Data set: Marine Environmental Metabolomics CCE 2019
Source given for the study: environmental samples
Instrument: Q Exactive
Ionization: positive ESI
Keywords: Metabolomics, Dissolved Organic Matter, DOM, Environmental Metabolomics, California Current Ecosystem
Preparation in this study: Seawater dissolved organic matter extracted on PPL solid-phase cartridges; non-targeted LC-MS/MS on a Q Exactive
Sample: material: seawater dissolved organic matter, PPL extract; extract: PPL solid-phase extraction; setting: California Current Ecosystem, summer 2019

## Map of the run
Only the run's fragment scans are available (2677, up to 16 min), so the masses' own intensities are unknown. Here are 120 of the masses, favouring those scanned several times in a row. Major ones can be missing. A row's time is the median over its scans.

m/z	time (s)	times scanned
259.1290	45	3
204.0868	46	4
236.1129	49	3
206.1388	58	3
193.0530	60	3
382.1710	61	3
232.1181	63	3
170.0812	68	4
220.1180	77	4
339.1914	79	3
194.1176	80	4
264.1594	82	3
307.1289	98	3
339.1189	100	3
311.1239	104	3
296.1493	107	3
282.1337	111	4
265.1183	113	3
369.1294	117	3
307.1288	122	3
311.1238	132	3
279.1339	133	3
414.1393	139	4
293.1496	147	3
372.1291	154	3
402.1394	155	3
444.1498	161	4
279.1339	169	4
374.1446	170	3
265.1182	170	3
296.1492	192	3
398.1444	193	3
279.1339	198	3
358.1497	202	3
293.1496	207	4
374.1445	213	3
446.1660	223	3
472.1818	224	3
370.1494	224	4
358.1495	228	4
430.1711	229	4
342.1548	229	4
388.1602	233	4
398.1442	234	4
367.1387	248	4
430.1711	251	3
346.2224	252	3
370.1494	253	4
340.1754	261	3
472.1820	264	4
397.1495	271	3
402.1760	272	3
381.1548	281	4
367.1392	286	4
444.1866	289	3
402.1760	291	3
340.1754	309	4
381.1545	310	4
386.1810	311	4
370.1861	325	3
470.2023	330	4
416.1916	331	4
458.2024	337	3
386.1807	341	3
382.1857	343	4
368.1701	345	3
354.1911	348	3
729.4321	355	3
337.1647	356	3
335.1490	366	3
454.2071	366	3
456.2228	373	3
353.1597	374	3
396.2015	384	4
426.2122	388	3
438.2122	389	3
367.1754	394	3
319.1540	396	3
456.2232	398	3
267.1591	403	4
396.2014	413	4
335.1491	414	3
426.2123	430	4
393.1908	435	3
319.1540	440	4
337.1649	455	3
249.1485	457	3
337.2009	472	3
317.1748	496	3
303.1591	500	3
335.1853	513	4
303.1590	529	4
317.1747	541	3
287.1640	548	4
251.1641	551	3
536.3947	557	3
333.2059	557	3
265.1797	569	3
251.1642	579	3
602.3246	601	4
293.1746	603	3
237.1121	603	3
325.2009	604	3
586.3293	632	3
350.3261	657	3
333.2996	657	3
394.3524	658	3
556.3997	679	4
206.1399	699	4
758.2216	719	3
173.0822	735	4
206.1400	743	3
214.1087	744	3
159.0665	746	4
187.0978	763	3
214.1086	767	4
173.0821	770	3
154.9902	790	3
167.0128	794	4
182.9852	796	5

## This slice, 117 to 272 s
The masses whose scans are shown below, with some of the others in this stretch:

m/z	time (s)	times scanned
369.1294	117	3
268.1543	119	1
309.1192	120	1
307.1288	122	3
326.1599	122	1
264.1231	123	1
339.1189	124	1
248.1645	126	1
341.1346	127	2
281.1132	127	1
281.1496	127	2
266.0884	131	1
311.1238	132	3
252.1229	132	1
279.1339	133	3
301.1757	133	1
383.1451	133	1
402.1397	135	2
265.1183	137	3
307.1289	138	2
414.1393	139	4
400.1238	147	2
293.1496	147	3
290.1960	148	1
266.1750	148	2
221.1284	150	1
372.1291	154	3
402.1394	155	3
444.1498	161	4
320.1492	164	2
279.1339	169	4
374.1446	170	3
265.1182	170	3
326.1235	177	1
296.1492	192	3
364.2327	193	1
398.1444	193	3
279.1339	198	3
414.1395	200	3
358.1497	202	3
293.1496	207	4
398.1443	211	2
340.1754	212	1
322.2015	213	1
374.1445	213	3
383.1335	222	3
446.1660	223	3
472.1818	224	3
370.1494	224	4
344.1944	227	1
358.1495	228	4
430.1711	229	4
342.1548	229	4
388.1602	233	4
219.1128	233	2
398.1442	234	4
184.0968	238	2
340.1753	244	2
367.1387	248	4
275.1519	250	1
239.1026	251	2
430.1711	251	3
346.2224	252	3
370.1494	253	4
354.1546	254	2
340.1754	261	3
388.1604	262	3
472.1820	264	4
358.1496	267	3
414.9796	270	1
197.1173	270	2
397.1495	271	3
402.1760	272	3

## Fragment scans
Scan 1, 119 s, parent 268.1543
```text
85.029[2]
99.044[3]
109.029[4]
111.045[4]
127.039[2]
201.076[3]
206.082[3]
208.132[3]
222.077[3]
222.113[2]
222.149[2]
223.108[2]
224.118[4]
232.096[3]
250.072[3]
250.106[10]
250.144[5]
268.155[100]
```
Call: Likely formula C14H21NO4 ([M+H]+, ion C14H22NO4+). (p = 0.78).
Peak assignments:
- 268.155 C14H22NO4+ precursor
- 250.144 C14H20NO3+ loss of H2O
- 222.149 C13H20NO2+ loss of CH2O2
- 222.113 C12H16NO3+ loss of C2H6O
- 206.082 C11H12NO3+
- 127.039 C6H7O3+
- 111.045 C6H7O2+
- 109.029 C6H5O2+
- 99.044 C5H7O2+
- 85.029 C4H5O2+

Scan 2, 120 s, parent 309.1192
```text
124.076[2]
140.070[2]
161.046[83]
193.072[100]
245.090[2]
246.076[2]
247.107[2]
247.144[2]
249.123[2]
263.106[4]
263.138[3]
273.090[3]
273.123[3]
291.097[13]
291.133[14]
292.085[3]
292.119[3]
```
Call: Likely formula C13H16N4O5 ([M+H]+, ion C13H17N4O5+). (p = 0.94). Class: Purine nucleosides.
Possible structures for C13H16N4O5 [M+H]+ (probability):
- 15% COC(=O)c1cn(C2CC(O)C(CO)O2)c2ncnc(N)c12 (in silico)
- 85% something else
Peak assignments:
- 193.072 C8H9N4O2+
- 161.046 C7H5N4O+

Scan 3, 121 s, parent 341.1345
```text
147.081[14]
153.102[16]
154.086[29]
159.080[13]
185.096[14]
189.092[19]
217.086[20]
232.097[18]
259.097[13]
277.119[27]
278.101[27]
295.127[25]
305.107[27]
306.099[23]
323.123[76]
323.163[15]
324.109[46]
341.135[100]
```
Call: The ion is C15H21N2O7+. (p = 1.00).
Peak assignments:
- 341.135 C15H21N2O7+ precursor
- 324.109 C15H18NO7+ loss of NH3
- 306.099 C15H16NO6+ loss of H2O + NH3
- 277.119 C14H17N2O4+ loss of CH2O2 + H2O
- 232.097 C13H14NO3+
- 217.086 C13H13O3+
- 189.092 C12H13O2+
- 185.096 C13H13O+
- 159.080 C11H11O+
- 154.086 C8H12NO2+
- 153.102 C8H13N2O+
- 147.081 C10H11O+

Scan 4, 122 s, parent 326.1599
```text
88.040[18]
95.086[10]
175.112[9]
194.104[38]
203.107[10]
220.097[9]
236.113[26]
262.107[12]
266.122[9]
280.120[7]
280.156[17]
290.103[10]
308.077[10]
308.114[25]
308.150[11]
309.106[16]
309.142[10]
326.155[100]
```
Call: Mass differences fit H2O to 308.150, CH2O2 to 280.156, C2H6O to 280.120. Fragments with one fitting formula: 95.086 C7H11+.

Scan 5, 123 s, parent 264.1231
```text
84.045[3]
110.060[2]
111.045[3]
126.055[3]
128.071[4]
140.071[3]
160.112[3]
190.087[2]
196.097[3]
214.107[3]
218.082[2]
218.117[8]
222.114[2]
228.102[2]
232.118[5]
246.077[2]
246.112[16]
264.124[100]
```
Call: The ion is C14H18NO4+. (p = 1.00).
Peak assignments:
- 264.124 C14H18NO4+ precursor
- 228.102 C14H14NO2+ loss of 2 H2O
- 222.114 C12H16NO3+ loss of C2H2O
- 218.117 C13H16NO2+ loss of CH2O2
- 218.082 C12H12NO3+ loss of C2H6O
- 214.107 C10H16NO4+ loss of C4H2
- 196.097 C10H14NO3+ loss of C4H4O
- 190.087 C11H12NO2+ loss of C3H6O2
- 160.112 C11H14N+
- 140.071 C7H10NO2+
- 128.071 C6H10NO2+
- 126.055 C6H8NO2+
- 111.045 C6H7O2+
- 110.060 C6H8NO+
- 84.045 C4H6NO+

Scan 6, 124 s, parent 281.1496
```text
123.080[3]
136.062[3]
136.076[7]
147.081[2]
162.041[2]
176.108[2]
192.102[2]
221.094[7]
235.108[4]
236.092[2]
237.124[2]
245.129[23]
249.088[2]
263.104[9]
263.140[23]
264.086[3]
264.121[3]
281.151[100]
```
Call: Tentative composition C14H21N2O4+. (p = 0.59).
Peak assignments:
- 281.151 C14H21N2O4+ precursor
- 263.140 C14H19N2O3+ loss of H2O
- 245.129 C14H17N2O2+ loss of 2 H2O
- 237.124 C12H17N2O3+ loss of C2H4O
- 236.092 C12H14NO4+ loss of C2H7N
- 235.108 C12H15N2O3+ loss of C2H6O
- 192.102 C11H14NO2+ loss of C3H7NO2
- 176.108 C11H14NO+
- 147.081 C10H11O+
- 136.076 C8H10NO+
- 123.080 C8H11O+

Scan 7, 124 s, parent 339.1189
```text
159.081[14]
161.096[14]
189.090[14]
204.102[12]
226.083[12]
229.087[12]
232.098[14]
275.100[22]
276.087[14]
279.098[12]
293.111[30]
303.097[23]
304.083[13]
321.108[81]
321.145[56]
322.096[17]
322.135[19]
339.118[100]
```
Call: Tentative composition C15H19N2O7+. (p = 0.53).
Peak assignments:
- 339.118 C15H19N2O7+ precursor
- 321.108 C15H17N2O6+ loss of H2O
- 279.098 C13H15N2O5+ loss of C2H4O2
- 276.087 C14H14NO5+ loss of CH5NO2
- 275.100 C11H17NO7+•
- 232.098 C13H14NO3+
- 229.087 C14H13O3+
- 204.102 C12H14NO2+
- 189.090 C12H13O2+
- 161.096 C11H13O+
- 159.081 C11H11O+

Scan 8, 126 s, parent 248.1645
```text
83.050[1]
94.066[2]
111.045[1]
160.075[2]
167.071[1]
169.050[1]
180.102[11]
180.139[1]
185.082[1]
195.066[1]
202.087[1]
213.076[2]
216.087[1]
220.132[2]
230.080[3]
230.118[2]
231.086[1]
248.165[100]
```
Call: The ion is C15H22NO2+. (p = 0.91).
Peak assignments:
- 248.165 C15H22NO2+ precursor
- 180.139 C11H18NO+ loss of C4H4O
- 180.102 C10H14NO2+ loss of C5H8
- 160.075 C10H10NO+ loss of C5H12O
- 111.045 C6H7O2+
- 94.066 C6H8N+
- 83.050 C5H7O+

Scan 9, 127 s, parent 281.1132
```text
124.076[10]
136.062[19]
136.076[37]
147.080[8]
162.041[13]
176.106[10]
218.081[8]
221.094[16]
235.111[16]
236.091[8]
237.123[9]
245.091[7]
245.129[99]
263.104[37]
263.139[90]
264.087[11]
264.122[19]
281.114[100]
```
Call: Tentative composition C13H17N2O5+. This spectrum alone may not be enough to confirm it.

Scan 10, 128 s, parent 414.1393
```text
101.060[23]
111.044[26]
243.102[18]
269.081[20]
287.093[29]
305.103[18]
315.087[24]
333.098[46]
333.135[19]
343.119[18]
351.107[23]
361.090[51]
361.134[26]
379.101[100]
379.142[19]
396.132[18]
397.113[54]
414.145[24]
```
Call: Likely formula C18H20O10 ([M+NH4]+, ion C18H24NO10+). (p = 0.87).
Peak assignments:
- 397.113 C18H21O10+ loss of NH3
- 333.098 C17H17O7+
- 315.087 C17H15O6+
- 305.103 C16H17O6+
- 269.081 C16H13O4+
- 243.102 C15H15O3+
- 111.044 C6H7O2+
- 101.060 C5H9O2+

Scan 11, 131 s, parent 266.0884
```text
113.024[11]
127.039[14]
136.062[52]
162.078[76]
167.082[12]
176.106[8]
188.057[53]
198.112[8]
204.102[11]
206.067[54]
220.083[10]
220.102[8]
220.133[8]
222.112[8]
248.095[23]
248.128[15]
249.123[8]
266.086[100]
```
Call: Likely formula C10H11N5O4 ([M+H]+, ion C10H12N5O4+). (p = 0.88).
Peak assignments:
- 266.086 C10H12N5O4+ precursor
- 220.083 C9H10N5O2+ loss of CH2O2
- 206.067 C8H8N5O2+ loss of C2H4O2
- 188.057 C8H6N5O+ loss of C2H6O3
- 167.082 C8H11N2O2+ loss of C2HN3O2
- 162.078 C7H8N5+
- 136.062 C5H6N5+
- 127.039 C6H7O3+
- 113.024 C5H5O3+

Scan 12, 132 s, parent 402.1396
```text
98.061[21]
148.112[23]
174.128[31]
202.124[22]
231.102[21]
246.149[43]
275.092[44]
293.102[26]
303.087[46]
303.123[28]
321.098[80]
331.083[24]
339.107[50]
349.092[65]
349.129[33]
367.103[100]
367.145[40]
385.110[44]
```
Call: The ion is C17H24NO10+. This scan alone may not settle the call. (p = 0.97).
Peak assignments:
- 367.103 C17H19O9+ loss of H2O + NH3
- 349.092 C17H17O8+ loss of 2 H2O + NH3
- 331.083 C17H15O7+
- 321.098 C16H17O7+
- 303.087 C16H15O6+
- 293.102 C15H17O6+
- 275.092 C15H15O5+
- 246.149 C15H20NO2+
- 231.102 C14H15O3+
- 202.124 C13H16NO+
- 174.128 C12H16N+

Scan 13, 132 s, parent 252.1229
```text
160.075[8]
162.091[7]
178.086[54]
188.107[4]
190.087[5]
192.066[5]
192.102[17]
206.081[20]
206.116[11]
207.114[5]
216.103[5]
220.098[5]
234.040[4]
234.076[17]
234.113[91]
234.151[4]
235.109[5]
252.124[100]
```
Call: Likely formula C13H17NO4 ([M+H]+, ion C13H18NO4+). (p = 0.89).
Peak assignments:
- 252.124 C13H18NO4+ precursor
- 234.113 C13H16NO3+ loss of H2O
- 220.098 C12H14NO3+ loss of CH4O
- 216.103 C13H14NO2+ loss of 2 H2O
- 206.081 C11H12NO3+ loss of C2H6O
- 192.102 C11H14NO2+ loss of C2H4O2
- 192.066 C10H10NO3+ loss of C3H8O
- 190.087 C11H12NO2+ loss of C2H6O2
- 188.107 C12H14NO+ loss of CH2O2 + H2O
- 178.086 C10H12NO2+ loss of C3H6O2
- 162.091 C10H12NO+ loss of C3H6O3
- 160.075 C10H10NO+ loss of C3H8O3

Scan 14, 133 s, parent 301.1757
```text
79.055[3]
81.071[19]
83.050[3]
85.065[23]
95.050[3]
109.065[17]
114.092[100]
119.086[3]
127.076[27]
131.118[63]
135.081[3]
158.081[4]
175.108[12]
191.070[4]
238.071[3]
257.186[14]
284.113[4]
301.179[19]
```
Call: Tentative composition C14H25N2O5+. (p = 0.86).
Peak assignments:
- 301.179 C14H25N2O5+ precursor
- 257.186 C13H25N2O3+ loss of CO2
- 175.108 C7H15N2O3+
- 158.081 C7H12NO3+
- 131.118 C6H15N2O+
- 127.076 C7H11O2+
- 114.092 C6H12NO+
- 109.065 C7H9O+
- 85.065 C5H9O+
- 81.071 C6H9+

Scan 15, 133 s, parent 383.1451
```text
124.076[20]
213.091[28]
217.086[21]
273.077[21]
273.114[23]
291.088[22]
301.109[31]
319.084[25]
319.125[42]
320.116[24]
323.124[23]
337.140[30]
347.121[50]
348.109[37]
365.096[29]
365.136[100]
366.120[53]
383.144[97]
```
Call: Tentative composition C17H23N2O8+. (p = 0.66).
Peak assignments:
- 383.144 C17H23N2O8+ precursor
- 366.120 C17H20NO8+ loss of NH3
- 348.109 C17H18NO7+ loss of H2O + NH3
- 337.140 C16H21N2O6+ loss of CH2O2
- 323.124 C15H19N2O6+ loss of C2H4O2
- 273.077 C15H13O5+
- 217.086 C13H13O3+
- 213.091 C14H13O2+
- 124.076 C7H10NO+

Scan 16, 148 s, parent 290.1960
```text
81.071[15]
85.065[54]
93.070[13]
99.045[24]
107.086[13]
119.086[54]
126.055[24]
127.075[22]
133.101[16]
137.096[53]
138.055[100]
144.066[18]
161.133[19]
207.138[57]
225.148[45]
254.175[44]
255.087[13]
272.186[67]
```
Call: The ion is C14H28NO5+. (p = 0.96).
Peak assignments:
- 272.186 C14H26NO4+ loss of H2O
- 254.175 C14H24NO3+ loss of 2 H2O
- 225.148 C13H21O3+
- 207.138 C13H19O2+
- 161.133 C12H17+
- 144.066 C6H10NO3+
- 138.055 C7H8NO2+
- 137.096 C9H13O+
- 127.075 C7H11O2+
- 126.055 C6H8NO2+
- 119.086 C9H11+
- 107.086 C8H11+
- 99.045 C5H7O2+
- 93.070 C7H9+
- 85.065 C5H9O+
- 81.071 C6H9+

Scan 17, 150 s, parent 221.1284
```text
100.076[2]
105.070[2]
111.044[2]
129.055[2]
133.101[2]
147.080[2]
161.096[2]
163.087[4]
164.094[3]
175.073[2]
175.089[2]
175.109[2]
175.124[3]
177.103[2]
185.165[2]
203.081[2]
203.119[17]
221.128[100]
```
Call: The ion is C12H17N2O2+. (p = 0.99).
Peak assignments:
- 221.128 C12H17N2O2+ precursor
- 203.119 C12H15N2O+ loss of H2O
- 177.103 C10H13N2O+ loss of C2H4O
- 175.124 C11H15N2+ loss of CH2O2
- 164.094 C9H12N2O+•
- 163.087 C9H11N2O+ loss of C3H6O
- 161.096 C11H13O+ loss of CH4N2O
- 147.080 C10H11O+ loss of C2H6N2O
- 111.044 C6H7O2+
- 105.070 C8H9+
- 100.076 C5H10NO+

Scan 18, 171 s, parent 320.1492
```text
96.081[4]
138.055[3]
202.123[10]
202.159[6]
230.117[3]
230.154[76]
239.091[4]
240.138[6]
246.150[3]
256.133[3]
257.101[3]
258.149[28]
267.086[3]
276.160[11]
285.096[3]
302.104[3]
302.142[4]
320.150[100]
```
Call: Likely formula C17H21NO5 ([M+H]+, ion C17H22NO5+). (p = 0.88).
Peak assignments:
- 320.150 C17H22NO5+ precursor
- 276.160 C16H22NO3+ loss of CO2
- 258.149 C16H20NO2+ loss of CH2O3
- 240.138 C16H18NO+ loss of CH4O4
- 239.091 C12H15O5+ loss of C5H7N
- 230.154 C15H20NO+ loss of C2H2O4
- 230.117 C14H16NO2+ loss of C3H6O3
- 202.159 C14H20N+
- 202.123 C13H16NO+
- 96.081 C6H10N+

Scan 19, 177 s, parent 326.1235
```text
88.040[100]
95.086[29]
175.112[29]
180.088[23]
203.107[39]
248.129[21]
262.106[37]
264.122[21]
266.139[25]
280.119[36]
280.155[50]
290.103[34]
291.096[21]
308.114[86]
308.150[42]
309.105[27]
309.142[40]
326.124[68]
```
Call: The ion is C15H20NO7+. (p = 1.00).
Peak assignments:
- 326.124 C15H20NO7+ precursor
- 308.114 C15H18NO6+ loss of H2O
- 290.103 C15H16NO5+ loss of 2 H2O
- 280.119 C14H18NO5+ loss of CH2O2
- 248.129 C14H18NO3+ loss of CH2O4
- 203.107 C13H15O2+
- 180.088 C6H14NO5+
- 175.112 C12H15O+
- 95.086 C7H11+
- 88.040 C3H6NO2+

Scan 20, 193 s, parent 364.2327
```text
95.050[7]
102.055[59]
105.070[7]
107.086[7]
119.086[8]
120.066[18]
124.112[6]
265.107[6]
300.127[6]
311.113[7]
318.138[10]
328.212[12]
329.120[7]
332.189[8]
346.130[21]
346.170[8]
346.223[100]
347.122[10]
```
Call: Tentative composition C17H34NO7+. (p = 0.76).
Peak assignments:
- 346.223 C17H32NO6+ loss of H2O
- 328.212 C17H30NO5+ loss of 2 H2O
- 124.112 C8H14N+
- 120.066 C4H10NO3+
- 119.086 C9H11+
- 107.086 C8H11+
- 105.070 C8H9+
- 102.055 C4H8NO2+
- 95.050 C6H7O+

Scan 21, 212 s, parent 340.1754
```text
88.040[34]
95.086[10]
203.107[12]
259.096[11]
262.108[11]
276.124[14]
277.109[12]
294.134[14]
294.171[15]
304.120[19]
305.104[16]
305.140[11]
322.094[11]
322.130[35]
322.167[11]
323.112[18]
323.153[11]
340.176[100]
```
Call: Tentative composition C17H26NO6+.

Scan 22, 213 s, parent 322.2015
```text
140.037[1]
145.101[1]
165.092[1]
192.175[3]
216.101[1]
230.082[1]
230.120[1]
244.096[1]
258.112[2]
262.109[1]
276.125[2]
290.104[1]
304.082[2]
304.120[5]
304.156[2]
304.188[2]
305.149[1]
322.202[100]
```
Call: Not annotated.

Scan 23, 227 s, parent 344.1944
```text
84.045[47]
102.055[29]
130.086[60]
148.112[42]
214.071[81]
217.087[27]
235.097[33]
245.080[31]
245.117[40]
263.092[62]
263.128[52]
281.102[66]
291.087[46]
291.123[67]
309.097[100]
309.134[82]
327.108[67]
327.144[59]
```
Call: Fragments with one fitting formula: 148.112 C10H14N+, 130.086 C6H12NO2+, 102.055 C4H8NO2+, 84.045 C4H6NO+. Possible markers: 84.045 (glutamate or glutamine fragment).

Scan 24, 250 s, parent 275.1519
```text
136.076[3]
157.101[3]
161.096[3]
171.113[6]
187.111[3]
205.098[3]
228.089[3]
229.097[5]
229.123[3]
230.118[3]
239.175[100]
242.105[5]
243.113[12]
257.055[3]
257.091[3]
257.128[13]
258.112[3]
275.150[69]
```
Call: Mass differences fit HCl to 239.175. Fragments with one fitting formula: 171.113 C8H15N2O2+.

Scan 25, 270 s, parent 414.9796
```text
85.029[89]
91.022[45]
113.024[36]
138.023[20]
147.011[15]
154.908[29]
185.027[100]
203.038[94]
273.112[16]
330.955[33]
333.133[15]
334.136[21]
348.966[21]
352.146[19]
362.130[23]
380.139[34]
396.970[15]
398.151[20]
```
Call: Mass differences fit H2O to 396.970. Fragments with one fitting formula: 113.024 C5H5O3+.

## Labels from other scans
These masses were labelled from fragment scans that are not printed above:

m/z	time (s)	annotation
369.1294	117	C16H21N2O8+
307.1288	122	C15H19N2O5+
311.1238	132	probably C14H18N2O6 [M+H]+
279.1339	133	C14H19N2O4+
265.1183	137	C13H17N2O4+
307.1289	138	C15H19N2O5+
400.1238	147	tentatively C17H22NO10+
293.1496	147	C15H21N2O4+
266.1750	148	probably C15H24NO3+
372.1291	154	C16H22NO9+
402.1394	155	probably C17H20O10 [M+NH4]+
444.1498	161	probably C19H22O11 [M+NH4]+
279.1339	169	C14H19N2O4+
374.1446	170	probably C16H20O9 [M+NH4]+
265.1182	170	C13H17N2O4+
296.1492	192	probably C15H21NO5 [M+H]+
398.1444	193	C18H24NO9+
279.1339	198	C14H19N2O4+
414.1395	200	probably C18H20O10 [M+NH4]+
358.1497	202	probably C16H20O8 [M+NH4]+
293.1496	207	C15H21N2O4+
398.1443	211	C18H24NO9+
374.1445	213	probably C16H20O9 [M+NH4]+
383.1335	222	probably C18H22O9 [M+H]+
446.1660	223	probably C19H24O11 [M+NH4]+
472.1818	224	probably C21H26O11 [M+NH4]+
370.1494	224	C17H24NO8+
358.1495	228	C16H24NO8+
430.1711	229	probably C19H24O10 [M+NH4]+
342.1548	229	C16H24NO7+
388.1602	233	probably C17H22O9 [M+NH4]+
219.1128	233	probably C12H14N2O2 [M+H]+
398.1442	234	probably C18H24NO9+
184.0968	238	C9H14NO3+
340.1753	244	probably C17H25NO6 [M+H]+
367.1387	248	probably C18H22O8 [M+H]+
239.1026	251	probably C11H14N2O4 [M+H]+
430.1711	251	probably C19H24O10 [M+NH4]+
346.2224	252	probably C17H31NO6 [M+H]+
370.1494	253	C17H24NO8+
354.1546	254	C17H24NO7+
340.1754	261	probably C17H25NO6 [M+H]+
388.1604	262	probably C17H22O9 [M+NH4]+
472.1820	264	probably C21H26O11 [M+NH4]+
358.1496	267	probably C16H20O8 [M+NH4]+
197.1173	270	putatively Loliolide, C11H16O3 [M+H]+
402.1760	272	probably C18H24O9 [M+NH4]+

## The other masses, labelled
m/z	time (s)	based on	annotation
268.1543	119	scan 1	probably C14H21NO4 [M+H]+
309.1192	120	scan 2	probably C13H16N4O5 [M+H]+
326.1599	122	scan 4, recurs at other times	unlabelled (perhaps background, or a peak's tail)
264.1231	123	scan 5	C14H18NO4+
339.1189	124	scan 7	tentatively C15H19N2O7+
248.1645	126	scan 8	C15H22NO2+
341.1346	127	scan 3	C15H21N2O7+
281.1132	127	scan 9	tentatively C13H17N2O5+
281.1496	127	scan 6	tentatively C14H21N2O4+
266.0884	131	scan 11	probably C10H11N5O4 [M+H]+
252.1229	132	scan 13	probably C13H17NO4 [M+H]+
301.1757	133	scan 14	tentatively C14H25N2O5+
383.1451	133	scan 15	tentatively C17H23N2O8+
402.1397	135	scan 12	probably C17H24NO10+
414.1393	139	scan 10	probably C18H20O10 [M+NH4]+
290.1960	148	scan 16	C14H28NO5+
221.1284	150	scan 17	C12H17N2O2+
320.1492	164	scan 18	probably C17H21NO5 [M+H]+
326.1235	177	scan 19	C15H20NO7+
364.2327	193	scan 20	tentatively C17H34NO7+
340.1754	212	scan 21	tentatively C17H26NO6+
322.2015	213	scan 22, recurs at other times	unlabelled (perhaps background, or a peak's tail)
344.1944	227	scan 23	unlabelled
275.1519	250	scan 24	unlabelled
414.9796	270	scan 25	unlabelled
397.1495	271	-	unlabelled